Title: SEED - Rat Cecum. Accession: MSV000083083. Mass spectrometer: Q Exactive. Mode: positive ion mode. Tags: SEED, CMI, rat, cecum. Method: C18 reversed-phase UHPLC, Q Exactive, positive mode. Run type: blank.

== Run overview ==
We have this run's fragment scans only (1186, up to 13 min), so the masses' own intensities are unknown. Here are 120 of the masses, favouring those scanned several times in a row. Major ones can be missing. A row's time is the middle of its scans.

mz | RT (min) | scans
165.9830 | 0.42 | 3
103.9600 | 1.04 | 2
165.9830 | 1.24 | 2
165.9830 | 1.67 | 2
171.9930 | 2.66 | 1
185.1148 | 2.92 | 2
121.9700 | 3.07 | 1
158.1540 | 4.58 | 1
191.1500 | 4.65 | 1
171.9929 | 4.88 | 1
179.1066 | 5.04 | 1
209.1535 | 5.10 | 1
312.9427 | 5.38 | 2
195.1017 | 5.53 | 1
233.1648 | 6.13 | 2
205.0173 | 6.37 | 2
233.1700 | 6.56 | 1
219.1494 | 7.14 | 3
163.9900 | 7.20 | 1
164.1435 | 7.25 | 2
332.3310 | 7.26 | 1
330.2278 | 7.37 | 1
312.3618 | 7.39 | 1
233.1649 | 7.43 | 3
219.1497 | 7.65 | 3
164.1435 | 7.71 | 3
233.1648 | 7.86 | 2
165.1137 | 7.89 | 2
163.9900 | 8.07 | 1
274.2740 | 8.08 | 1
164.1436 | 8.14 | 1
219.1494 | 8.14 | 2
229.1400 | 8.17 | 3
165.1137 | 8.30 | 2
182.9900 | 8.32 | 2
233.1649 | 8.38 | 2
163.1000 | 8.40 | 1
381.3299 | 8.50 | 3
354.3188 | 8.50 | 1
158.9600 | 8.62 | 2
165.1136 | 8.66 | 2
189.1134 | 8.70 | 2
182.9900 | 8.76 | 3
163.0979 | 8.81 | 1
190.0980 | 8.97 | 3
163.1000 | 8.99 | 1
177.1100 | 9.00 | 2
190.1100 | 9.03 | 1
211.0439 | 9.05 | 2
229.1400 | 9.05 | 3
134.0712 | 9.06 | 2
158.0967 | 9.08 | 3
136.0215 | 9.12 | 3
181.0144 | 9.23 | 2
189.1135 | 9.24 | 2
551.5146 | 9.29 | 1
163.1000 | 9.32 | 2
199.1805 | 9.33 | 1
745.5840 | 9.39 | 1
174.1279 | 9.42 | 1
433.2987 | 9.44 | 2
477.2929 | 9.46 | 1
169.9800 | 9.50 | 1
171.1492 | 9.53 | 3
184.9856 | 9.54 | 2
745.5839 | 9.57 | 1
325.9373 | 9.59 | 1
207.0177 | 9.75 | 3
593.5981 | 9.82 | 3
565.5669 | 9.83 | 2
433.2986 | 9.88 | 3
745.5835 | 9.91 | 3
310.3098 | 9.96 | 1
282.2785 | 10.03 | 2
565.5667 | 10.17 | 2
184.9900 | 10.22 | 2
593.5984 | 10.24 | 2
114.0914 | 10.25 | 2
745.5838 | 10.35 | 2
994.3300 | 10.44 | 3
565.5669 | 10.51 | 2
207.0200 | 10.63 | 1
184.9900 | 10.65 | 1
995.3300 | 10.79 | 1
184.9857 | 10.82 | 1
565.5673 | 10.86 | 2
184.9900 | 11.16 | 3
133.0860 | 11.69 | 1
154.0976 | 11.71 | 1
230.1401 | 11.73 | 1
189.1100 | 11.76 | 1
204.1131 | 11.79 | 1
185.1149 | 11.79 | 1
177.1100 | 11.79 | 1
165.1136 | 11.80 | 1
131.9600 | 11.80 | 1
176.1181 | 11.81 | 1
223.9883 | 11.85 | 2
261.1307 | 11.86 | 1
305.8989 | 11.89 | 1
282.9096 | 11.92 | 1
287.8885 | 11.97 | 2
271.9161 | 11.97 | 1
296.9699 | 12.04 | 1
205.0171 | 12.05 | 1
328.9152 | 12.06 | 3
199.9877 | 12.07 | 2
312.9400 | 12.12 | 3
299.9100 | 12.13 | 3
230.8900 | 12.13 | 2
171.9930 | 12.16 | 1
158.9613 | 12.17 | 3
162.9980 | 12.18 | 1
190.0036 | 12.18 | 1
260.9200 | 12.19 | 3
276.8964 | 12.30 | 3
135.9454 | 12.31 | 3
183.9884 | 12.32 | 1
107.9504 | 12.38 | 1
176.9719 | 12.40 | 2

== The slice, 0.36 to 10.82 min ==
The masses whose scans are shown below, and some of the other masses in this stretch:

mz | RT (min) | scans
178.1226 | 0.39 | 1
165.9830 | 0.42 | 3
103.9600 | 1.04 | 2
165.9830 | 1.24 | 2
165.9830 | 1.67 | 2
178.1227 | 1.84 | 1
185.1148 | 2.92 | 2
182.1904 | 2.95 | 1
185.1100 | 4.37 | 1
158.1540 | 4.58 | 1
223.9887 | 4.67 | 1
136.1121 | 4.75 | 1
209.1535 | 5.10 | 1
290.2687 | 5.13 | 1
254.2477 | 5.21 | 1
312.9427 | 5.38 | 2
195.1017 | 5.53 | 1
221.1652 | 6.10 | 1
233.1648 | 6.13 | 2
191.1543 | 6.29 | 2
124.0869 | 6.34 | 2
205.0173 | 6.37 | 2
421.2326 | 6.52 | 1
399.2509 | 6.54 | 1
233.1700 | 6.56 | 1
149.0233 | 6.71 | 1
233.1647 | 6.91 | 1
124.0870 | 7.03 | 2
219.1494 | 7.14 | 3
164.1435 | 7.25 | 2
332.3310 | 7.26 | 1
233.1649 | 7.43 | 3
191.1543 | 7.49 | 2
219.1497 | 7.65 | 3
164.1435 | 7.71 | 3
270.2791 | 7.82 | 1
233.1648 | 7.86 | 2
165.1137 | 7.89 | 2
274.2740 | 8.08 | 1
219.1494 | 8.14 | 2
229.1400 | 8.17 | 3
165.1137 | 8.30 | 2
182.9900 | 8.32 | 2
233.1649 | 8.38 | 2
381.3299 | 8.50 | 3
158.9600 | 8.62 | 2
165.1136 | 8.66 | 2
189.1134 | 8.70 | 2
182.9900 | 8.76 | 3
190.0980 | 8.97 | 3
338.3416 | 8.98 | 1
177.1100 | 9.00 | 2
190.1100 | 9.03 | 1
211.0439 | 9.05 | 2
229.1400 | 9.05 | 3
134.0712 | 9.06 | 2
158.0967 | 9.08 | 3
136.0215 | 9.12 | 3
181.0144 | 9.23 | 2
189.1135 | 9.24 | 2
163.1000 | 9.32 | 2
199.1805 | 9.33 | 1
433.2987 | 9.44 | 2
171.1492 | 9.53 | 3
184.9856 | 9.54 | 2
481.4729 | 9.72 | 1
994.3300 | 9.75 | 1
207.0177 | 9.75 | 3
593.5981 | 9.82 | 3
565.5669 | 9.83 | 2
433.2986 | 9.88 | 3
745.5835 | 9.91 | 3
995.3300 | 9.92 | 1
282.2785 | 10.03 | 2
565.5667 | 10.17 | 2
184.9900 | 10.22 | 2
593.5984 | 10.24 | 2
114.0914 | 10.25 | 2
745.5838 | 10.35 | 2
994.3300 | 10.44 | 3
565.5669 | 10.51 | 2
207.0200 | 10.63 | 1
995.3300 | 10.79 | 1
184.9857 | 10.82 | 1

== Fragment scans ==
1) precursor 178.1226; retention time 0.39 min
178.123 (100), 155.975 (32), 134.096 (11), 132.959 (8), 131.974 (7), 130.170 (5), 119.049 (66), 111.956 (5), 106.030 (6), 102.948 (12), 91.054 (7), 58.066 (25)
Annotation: The ion is C11H16NO+.
Peak assignments:
  m/z 58.066 C3H8N+ (C8H8O lost)
  m/z 91.054 C7H7+ (C4H9NO lost)
  m/z 119.049 C8H7O+ (C3H9N lost)
  m/z 134.096 C9H12N+ (C2H4O lost)
  m/z 178.123 C11H16NO+ (precursor)
Structure candidates for C11H16NO [M]+, most likely first:
  trimethyl(phenacyl)azanium, C[N+](C)(C)CC(=O)c1ccccc1 (23%)
  (3-formylphenyl)methyl-trimethylazanium, C[N+](C)(C)Cc1cccc(C=O)c1 (18%)
  (2-formylphenyl)methyl-trimethylazanium, C[N+](C)(C)Cc1ccccc1C=O (17%)
  (4-formylphenyl)methyl-trimethylazanium, C[N+](C)(C)Cc1ccc(C=O)cc1 (4%)
  something else (38%)

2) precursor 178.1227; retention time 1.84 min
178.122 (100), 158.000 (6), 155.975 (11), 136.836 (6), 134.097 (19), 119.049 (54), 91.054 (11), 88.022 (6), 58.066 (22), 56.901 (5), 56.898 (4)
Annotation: The ion is C11H16NO+.
Peak assignments:
  m/z 58.066 C3H8N+ (C8H8O lost)
  m/z 91.054 C7H7+ (C4H9NO lost)
  m/z 119.049 C8H7O+ (C3H9N lost)
  m/z 134.097 C9H12N+ (C2H4O lost)
  m/z 178.122 C11H16NO+ (precursor)
Structure candidates for C11H16NO [M]+, most likely first:
  (3-formylphenyl)methyl-trimethylazanium, C[N+](C)(C)Cc1cccc(C=O)c1 (17%)
  (2-formylphenyl)methyl-trimethylazanium, C[N+](C)(C)Cc1ccccc1C=O (17%)
  trimethyl(phenacyl)azanium, C[N+](C)(C)CC(=O)c1ccccc1 (16%)
  (4-formylphenyl)methyl-trimethylazanium, C[N+](C)(C)Cc1ccc(C=O)cc1 (4%)
  something else (46%)

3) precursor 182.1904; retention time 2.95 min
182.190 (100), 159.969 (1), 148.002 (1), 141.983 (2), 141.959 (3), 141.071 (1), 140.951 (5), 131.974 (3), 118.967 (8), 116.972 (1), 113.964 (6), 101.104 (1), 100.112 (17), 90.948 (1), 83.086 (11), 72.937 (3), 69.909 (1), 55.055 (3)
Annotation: The ion is C12H24N+.
Peak assignments:
  m/z 55.055 C4H7+ (C8H17N lost)
  m/z 83.086 C6H11+ (C6H13N lost)
  m/z 100.112 C6H14N+ (C6H10 lost)
  m/z 182.190 C12H24N+ (precursor)

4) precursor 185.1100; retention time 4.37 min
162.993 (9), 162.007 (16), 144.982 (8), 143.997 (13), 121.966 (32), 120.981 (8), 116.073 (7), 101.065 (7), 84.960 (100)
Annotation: Likely inorganic or metal-containing ion. This scan alone may not settle the call.

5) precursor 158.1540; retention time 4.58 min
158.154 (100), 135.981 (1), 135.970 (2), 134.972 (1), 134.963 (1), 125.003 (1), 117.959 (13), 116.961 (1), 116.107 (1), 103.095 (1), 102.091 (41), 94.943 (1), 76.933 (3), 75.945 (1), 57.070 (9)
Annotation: Ion C9H20NO+, likely [M+H]+ of C9H19NO; structure open.
Peak assignments:
  m/z 57.070 C4H9+ (C5H11NO lost)
  m/z 102.091 C5H12NO+ (C4H8 lost)
  m/z 158.154 C9H20NO+ (precursor)

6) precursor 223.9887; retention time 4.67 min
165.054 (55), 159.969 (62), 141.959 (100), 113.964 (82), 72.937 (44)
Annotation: Likely inorganic or metal-containing ion.

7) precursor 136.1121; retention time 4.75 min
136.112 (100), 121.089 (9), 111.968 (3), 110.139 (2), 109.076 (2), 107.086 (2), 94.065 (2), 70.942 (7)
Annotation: The ion is C9H14N+.

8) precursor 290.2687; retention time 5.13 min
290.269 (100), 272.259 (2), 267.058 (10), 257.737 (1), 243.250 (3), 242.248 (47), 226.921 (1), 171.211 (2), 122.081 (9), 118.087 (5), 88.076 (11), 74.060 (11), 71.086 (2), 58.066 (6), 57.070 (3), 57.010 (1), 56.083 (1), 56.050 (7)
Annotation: The ion is C16H36NO3+.
Peak assignments:
  m/z 56.050 C3H6N+
  m/z 57.070 C4H9+
  m/z 58.066 C3H8N+
  m/z 74.060 C3H8NO+
  m/z 88.076 C4H10NO+
  m/z 118.087 C5H12NO2+ (C11H24O lost)
  m/z 122.081 C4H12NO3+ (C12H24 lost)
  m/z 242.248 C15H32NO+ (CH4O2 lost)
  m/z 272.259 C16H34NO2+ (H2O lost)
  m/z 290.269 C16H36NO3+ (precursor)

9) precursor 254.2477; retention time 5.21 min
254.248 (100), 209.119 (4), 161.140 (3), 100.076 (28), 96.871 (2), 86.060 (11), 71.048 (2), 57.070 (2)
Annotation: The ion is C16H32NO+.
Peak assignments:
  m/z 57.070 C4H9+ (C12H23NO lost)
  m/z 71.048 C4H7O+ (C12H25N lost)
  m/z 86.060 C4H8NO+ (C12H24 lost)
  m/z 100.076 C5H10NO+ (C11H22 lost)
  m/z 254.248 C16H32NO+ (precursor)

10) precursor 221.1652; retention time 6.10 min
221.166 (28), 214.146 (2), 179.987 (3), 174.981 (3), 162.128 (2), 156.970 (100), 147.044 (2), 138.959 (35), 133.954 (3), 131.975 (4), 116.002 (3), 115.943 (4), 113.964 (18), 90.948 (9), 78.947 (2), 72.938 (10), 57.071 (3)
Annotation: Likely inorganic or metal-containing ion.

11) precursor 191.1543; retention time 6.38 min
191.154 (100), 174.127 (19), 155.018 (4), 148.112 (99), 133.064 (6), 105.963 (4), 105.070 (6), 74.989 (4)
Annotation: Ion C12H19N2+, likely [M+H]+ of C12H18N2; structure open.
Peak assignments:
  m/z 105.070 C8H9+ (C4H10N2 lost)
  m/z 148.112 C10H14N+ (C2H5N lost)
  m/z 174.127 C12H16N+ (NH3 lost)
  m/z 191.154 C12H19N2+ (precursor)

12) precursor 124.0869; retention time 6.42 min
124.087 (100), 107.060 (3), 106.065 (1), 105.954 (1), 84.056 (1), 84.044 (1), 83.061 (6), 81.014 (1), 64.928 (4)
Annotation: The ion is C6H10N3+.
Peak assignments:
  m/z 83.061 C4H7N2+ (C2H3N lost)
  m/z 84.056 C3H6N3+ (C3H4 lost)
  m/z 107.060 C6H7N2+ (NH3 lost)
  m/z 124.087 C6H10N3+ (precursor)

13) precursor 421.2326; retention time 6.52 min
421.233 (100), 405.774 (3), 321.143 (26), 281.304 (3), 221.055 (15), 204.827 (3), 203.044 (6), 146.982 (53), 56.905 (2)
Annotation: Ion C18H39NaO7P+, likely [M+Na]+ of C18H39O7P; structure open.
Peak assignments:
  m/z 146.982 C2H5NaO4P+
  m/z 203.044 C6H13NaO4P+
  m/z 221.055 C6H15NaO5P+
  m/z 321.143 C12H27NaO6P+ (C6H12O lost)
  m/z 421.233 C18H39NaO7P+ (precursor)
Structure candidates for C18H39O7P [M+Na]+, most likely first:
  Tri(butoxyethyl)phosphate, CCCCOCCOP(=O)(OCCOCCCC)OCCOCCCC (17%)
  something else (83%)

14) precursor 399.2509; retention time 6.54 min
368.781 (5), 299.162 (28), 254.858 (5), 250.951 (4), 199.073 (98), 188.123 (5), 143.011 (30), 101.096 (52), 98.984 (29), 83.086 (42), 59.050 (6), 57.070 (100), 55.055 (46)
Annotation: Elutes with scan 13, and together they fit one molecule, C18H39O7P, as [M+Na]+ there and [M+H]+ here. [M+H]+ of C18H39O7P: Tri(butoxyethyl)phosphate, CCCCOCCOP(=O)(OCCOCCCC)OCCOCCCC. Likely class: Organic phosphoric acids and derivatives.
Peak assignments:
  m/z 55.055 C4H7+
  m/z 57.070 C4H9+ from *CCCC
  m/z 59.050 C3H7O+
  m/z 83.086 C6H11+
  m/z 98.984 H4O4P+
  m/z 101.096 C6H13O+ from *CCOCCCC
  m/z 143.011 C2H8O5P+
  m/z 199.073 C6H16O5P+
  m/z 299.162 C12H28O6P+ from *OP(=O)(OCCOCCCC)OCCOCCCC
Structure candidates for C18H39O7P [M+H]+, most likely first:
  Tri(butoxyethyl)phosphate, CCCCOCCOP(=O)(OCCOCCCC)OCCOCCCC (97%)
  something else (3%)

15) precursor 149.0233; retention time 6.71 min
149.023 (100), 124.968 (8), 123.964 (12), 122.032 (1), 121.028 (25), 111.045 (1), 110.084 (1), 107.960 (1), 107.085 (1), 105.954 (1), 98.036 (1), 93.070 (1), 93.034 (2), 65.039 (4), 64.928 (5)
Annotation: The ion is C8H5O3+.
Peak assignments:
  m/z 65.039 C5H5+ (C3O3 lost)
  m/z 93.034 C6H5O+ (C2O2 lost)
  m/z 121.028 C7H5O2+ (CO lost)
  m/z 149.023 C8H5O3+ (precursor)

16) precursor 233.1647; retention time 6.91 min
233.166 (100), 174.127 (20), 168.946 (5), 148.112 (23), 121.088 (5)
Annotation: The ion is C14H21N2O+.
Peak assignments:
  m/z 121.088 C8H11N+•
  m/z 148.112 C10H14N+ (C4H7NO lost)
  m/z 174.127 C12H16N+ (C2H5NO lost)
  m/z 233.166 C14H21N2O+ (precursor)

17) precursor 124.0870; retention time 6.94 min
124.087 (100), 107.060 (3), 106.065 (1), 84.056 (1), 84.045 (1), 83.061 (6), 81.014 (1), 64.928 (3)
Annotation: The ion is C6H10N3+. Likely class: Diazines.
Peak assignments:
  m/z 83.061 C4H7N2+ (C2H3N lost)
  m/z 84.056 C3H6N3+ (C3H4 lost)
  m/z 107.060 C6H7N2+ (NH3 lost)
  m/z 124.087 C6H10N3+ (precursor)

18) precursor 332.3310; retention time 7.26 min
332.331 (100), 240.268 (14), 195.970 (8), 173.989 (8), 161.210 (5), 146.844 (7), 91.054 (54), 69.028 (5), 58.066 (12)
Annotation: [M]+ of C23H42N: Benzyl-dimethyl-tetradecylammonium, CCCCCCCCCCCCCC[N+](C)(C)Cc1ccccc1, or an isomer much like it. Likely class: Benzene and substituted derivatives.
Peak assignments:
  m/z 58.066 C3H8N+
  m/z 91.054 C7H7+
  m/z 240.268 C16H34N+ (C7H8 lost)
  m/z 332.331 C23H42N+ (precursor)

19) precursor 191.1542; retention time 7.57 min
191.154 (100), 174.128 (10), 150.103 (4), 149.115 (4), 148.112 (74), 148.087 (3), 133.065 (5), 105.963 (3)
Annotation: Ion C12H19N2+, likely [M+H]+ of C12H18N2; structure open.
Peak assignments:
  m/z 148.112 C10H14N+ (C2H5N lost)
  m/z 174.128 C12H16N+ (NH3 lost)
  m/z 191.154 C12H19N2+ (precursor)

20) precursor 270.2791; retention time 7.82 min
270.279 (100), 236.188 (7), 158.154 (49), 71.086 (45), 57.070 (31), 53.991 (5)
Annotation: Ion C17H36NO+, likely [M+H]+ of C17H35NO; structure open.
Peak assignments:
  m/z 57.070 C4H9+
  m/z 71.086 C5H11+ (C12H25NO lost)
  m/z 158.154 C9H20NO+ (C8H16 lost)
  m/z 270.279 C17H36NO+ (precursor)
Structure candidates for C17H35NO [M+H]+, most likely first:
  N,N-bis(2-ethylhexyl)formamide, CCCCC(CC)CN(C=O)CC(CC)CCCC (28%)
  N,N-dioctylformamide, CCCCCCCCN(C=O)CCCCCCCC (6%)
  N-octylnonanamide, CCCCCCCCNC(=O)CCCCCCCC (4%)
  something else (62%)

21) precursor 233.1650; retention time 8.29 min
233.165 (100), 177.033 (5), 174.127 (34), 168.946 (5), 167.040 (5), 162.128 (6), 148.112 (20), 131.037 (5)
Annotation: The ion is C14H21N2O+.
Peak assignments:
  m/z 131.037 C8H5NO+•
  m/z 148.112 C10H14N+ (C4H7NO lost)
  m/z 162.128 C11H16N+ (C3H5NO lost)
  m/z 174.127 C12H16N+ (C2H5NO lost)
  m/z 233.165 C14H21N2O+ (precursor)

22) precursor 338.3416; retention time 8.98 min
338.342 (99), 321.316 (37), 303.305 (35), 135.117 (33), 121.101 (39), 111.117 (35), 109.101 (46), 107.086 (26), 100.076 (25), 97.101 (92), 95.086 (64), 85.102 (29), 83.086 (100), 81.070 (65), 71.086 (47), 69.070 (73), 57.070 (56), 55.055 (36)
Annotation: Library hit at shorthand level: FA 22:1 amide | C22H43NO | [M+H]+. Double-bond position and branching are not determined.
Peak assignments:
  m/z 55.055 C4H7+
  m/z 57.070 C4H9+
  m/z 69.070 C5H9+
  m/z 71.086 C5H11+
  m/z 81.070 C6H9+
  m/z 83.086 C6H11+
  m/z 85.102 C6H13+
  m/z 95.086 C7H11+
  m/z 97.101 C7H13+
  m/z 100.076 C5H10NO+
  m/z 107.086 C8H11+
  m/z 109.101 C8H13+
  m/z 111.117 C8H15+
  m/z 121.101 C9H13+
  m/z 135.117 C10H15+
  m/z 303.305 C22H39+ (H2O + NH3 lost)
  m/z 321.316 C22H41O+ (NH3 lost)
  m/z 338.342 C22H44NO+ (precursor)

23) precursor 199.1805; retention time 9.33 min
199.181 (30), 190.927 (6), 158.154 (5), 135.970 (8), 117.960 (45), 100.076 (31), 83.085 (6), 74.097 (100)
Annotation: Ion C11H23N2O+, likely [M+H]+ of C11H22N2O; structure open.
Peak assignments:
  m/z 74.097 C4H12N+ (C7H11NO lost)
  m/z 83.085 C6H11+ (C5H12N2O lost)
  m/z 100.076 C5H10NO+ (C6H13N lost)
  m/z 158.154 C9H20NO+ (C2H3N lost)
  m/z 199.181 C11H23N2O+ (precursor)
Structure candidates for C11H22N2O [M+H]+, most likely first:
  3-cyclohexyl-1,1-diethylurea, CCN(CC)C(=O)NC1CCCCC1 (35%)
  something else (65%)

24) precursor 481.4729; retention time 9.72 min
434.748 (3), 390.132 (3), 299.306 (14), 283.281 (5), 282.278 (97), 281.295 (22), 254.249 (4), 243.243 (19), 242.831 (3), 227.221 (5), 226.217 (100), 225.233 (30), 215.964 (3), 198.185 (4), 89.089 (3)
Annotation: Ion C30H61N2O2+, likely [M+H]+ of C30H60N2O2; structure open.
Peak assignments:
  m/z 225.233 C14H29N2+
  m/z 226.217 C14H28NO+
  m/z 243.243 C14H31N2O+
  m/z 281.295 C18H37N2+
  m/z 282.278 C18H36NO+ (C12H25NO lost)
  m/z 299.306 C18H39N2O+ (C12H22O lost)
Structure candidates for C30H60N2O2 [M+H]+, most likely first:
  CCCCCCCCCCCCCCCC(=O)NCCNC(=O)CCCCCCCCCCC (in silico) (18%)
  something else (82%)

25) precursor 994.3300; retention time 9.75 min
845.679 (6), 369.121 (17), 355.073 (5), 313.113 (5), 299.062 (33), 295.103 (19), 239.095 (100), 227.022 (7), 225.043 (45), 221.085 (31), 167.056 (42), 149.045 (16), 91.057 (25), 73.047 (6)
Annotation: Likely siloxane background ion.

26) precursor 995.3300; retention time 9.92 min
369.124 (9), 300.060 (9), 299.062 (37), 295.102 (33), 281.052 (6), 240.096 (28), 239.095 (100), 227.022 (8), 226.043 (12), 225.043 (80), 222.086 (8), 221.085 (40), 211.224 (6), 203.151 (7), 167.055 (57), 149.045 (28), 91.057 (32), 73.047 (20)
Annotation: Likely siloxane background ion.

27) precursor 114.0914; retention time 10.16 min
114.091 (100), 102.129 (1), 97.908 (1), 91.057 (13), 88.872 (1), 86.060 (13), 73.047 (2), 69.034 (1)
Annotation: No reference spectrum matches. No formula scored well. Precursor loses C2H4 to 86.060.

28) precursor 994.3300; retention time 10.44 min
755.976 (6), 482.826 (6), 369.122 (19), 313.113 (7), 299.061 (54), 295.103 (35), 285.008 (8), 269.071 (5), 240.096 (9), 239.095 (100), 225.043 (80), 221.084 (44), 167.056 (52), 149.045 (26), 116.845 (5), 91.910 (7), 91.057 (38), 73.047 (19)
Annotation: Likely siloxane background ion.

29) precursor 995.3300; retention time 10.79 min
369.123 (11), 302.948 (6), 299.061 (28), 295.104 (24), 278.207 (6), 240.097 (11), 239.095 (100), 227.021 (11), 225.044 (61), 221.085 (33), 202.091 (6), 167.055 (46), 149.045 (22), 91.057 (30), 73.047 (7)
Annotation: Likely siloxane background ion.

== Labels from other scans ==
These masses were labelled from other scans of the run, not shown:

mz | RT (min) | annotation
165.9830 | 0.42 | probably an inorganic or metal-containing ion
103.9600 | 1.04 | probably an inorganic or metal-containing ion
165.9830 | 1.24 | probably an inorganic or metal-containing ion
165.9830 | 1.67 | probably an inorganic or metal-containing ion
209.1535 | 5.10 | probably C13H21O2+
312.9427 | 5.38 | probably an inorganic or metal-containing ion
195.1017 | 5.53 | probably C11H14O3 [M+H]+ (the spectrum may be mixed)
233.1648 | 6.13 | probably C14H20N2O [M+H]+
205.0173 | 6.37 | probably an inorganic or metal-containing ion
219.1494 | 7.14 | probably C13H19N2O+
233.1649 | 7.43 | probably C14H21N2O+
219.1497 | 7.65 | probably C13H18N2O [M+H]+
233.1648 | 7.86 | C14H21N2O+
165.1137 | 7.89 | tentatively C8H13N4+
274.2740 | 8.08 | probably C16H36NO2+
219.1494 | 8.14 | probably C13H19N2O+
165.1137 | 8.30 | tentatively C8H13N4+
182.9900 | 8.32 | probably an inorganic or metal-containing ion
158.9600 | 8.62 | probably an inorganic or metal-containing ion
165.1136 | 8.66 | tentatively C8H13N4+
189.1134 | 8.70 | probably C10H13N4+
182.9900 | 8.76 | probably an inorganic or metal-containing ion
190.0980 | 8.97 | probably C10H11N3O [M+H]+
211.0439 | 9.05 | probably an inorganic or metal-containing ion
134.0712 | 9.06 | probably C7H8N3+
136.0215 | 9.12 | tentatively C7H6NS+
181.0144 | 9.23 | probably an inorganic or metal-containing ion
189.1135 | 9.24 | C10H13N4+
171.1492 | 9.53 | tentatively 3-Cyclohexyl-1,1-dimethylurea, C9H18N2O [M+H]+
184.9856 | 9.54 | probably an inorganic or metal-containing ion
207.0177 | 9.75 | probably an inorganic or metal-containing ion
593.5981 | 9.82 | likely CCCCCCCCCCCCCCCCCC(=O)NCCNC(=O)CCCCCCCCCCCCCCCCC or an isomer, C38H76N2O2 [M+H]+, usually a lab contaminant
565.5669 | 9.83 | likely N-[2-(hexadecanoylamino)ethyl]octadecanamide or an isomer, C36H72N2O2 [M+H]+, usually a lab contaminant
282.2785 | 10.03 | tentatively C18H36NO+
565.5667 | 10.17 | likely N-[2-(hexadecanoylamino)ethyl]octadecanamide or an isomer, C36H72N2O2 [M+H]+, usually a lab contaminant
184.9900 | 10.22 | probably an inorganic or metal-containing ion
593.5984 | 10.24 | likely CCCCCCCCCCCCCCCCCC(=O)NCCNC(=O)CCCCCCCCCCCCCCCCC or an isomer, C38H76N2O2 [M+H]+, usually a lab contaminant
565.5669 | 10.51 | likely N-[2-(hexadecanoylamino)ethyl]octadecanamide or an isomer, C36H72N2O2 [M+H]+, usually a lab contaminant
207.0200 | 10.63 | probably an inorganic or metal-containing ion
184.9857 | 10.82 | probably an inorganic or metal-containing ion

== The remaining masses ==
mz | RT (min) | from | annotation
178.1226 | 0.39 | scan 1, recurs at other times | C11H16NO+ (perhaps background, or a peak's tail)
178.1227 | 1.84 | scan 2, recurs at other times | C11H16NO+ (perhaps background, or a peak's tail)
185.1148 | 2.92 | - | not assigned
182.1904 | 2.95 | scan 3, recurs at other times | C12H24N+ (perhaps background, or a peak's tail)
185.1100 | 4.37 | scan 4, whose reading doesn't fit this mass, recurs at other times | not assigned (perhaps background, or a peak's tail)
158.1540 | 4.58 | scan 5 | probably C9H19NO [M+H]+
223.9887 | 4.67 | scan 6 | probably an inorganic or metal-containing ion
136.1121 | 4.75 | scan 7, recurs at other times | probably C9H14N+ (perhaps background, or a peak's tail)
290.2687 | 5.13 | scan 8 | C16H36NO3+
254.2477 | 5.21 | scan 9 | C16H32NO+
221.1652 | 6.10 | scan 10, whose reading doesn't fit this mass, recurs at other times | not assigned (perhaps background, or a peak's tail)
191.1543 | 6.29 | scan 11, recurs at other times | probably C12H18N2 [M+H]+ (perhaps background, or a peak's tail)
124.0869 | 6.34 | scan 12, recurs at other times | C6H10N3+ (perhaps background, or a peak's tail)
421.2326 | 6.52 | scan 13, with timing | probably [M+Na]+ of the molecule that gives 399.2509 (Tri(butoxyethyl)phosphate), usually a lab contaminant
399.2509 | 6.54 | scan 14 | Tri(butoxyethyl)phosphate, C18H39O7P [M+H]+, usually a lab contaminant
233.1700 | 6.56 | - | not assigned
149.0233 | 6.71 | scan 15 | C8H5O3+
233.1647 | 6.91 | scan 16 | C14H21N2O+
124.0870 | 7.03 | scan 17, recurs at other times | C6H10N3+ (perhaps background, or a peak's tail)
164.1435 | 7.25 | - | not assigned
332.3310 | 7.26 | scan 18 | Benzyl-dimethyl-tetradecylammonium or an isomer, C23H42N [M]+, usually a lab contaminant
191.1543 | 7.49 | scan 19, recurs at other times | probably C12H18N2 [M+H]+ (perhaps background, or a peak's tail)
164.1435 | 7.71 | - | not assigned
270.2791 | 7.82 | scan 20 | probably C17H35NO [M+H]+
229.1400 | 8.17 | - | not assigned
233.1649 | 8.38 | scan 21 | C14H21N2O+
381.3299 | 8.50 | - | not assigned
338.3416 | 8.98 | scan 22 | putatively FA 22:1 amide, C22H43NO [M+H]+, usually a lab contaminant
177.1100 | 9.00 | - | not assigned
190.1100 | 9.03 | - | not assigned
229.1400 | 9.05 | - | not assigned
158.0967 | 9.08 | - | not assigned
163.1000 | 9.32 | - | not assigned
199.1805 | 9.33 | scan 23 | probably C11H22N2O [M+H]+
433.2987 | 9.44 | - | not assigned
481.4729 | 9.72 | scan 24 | probably C30H60N2O2 [M+H]+
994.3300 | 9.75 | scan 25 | probably a siloxane background ion
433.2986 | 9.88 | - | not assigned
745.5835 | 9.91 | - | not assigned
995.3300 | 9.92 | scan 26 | probably a siloxane background ion
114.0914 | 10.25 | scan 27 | not assigned
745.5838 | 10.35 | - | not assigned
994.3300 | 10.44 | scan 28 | probably a siloxane background ion
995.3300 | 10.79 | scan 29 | probably a siloxane background ion

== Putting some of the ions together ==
- At 6.54 min, 2 masses probably come from one molecule, Tri(butoxyethyl)phosphate (C18H39O7P), usually a lab contaminant: 399.2509 [M+H]+ and 421.2326 [M+Na]+.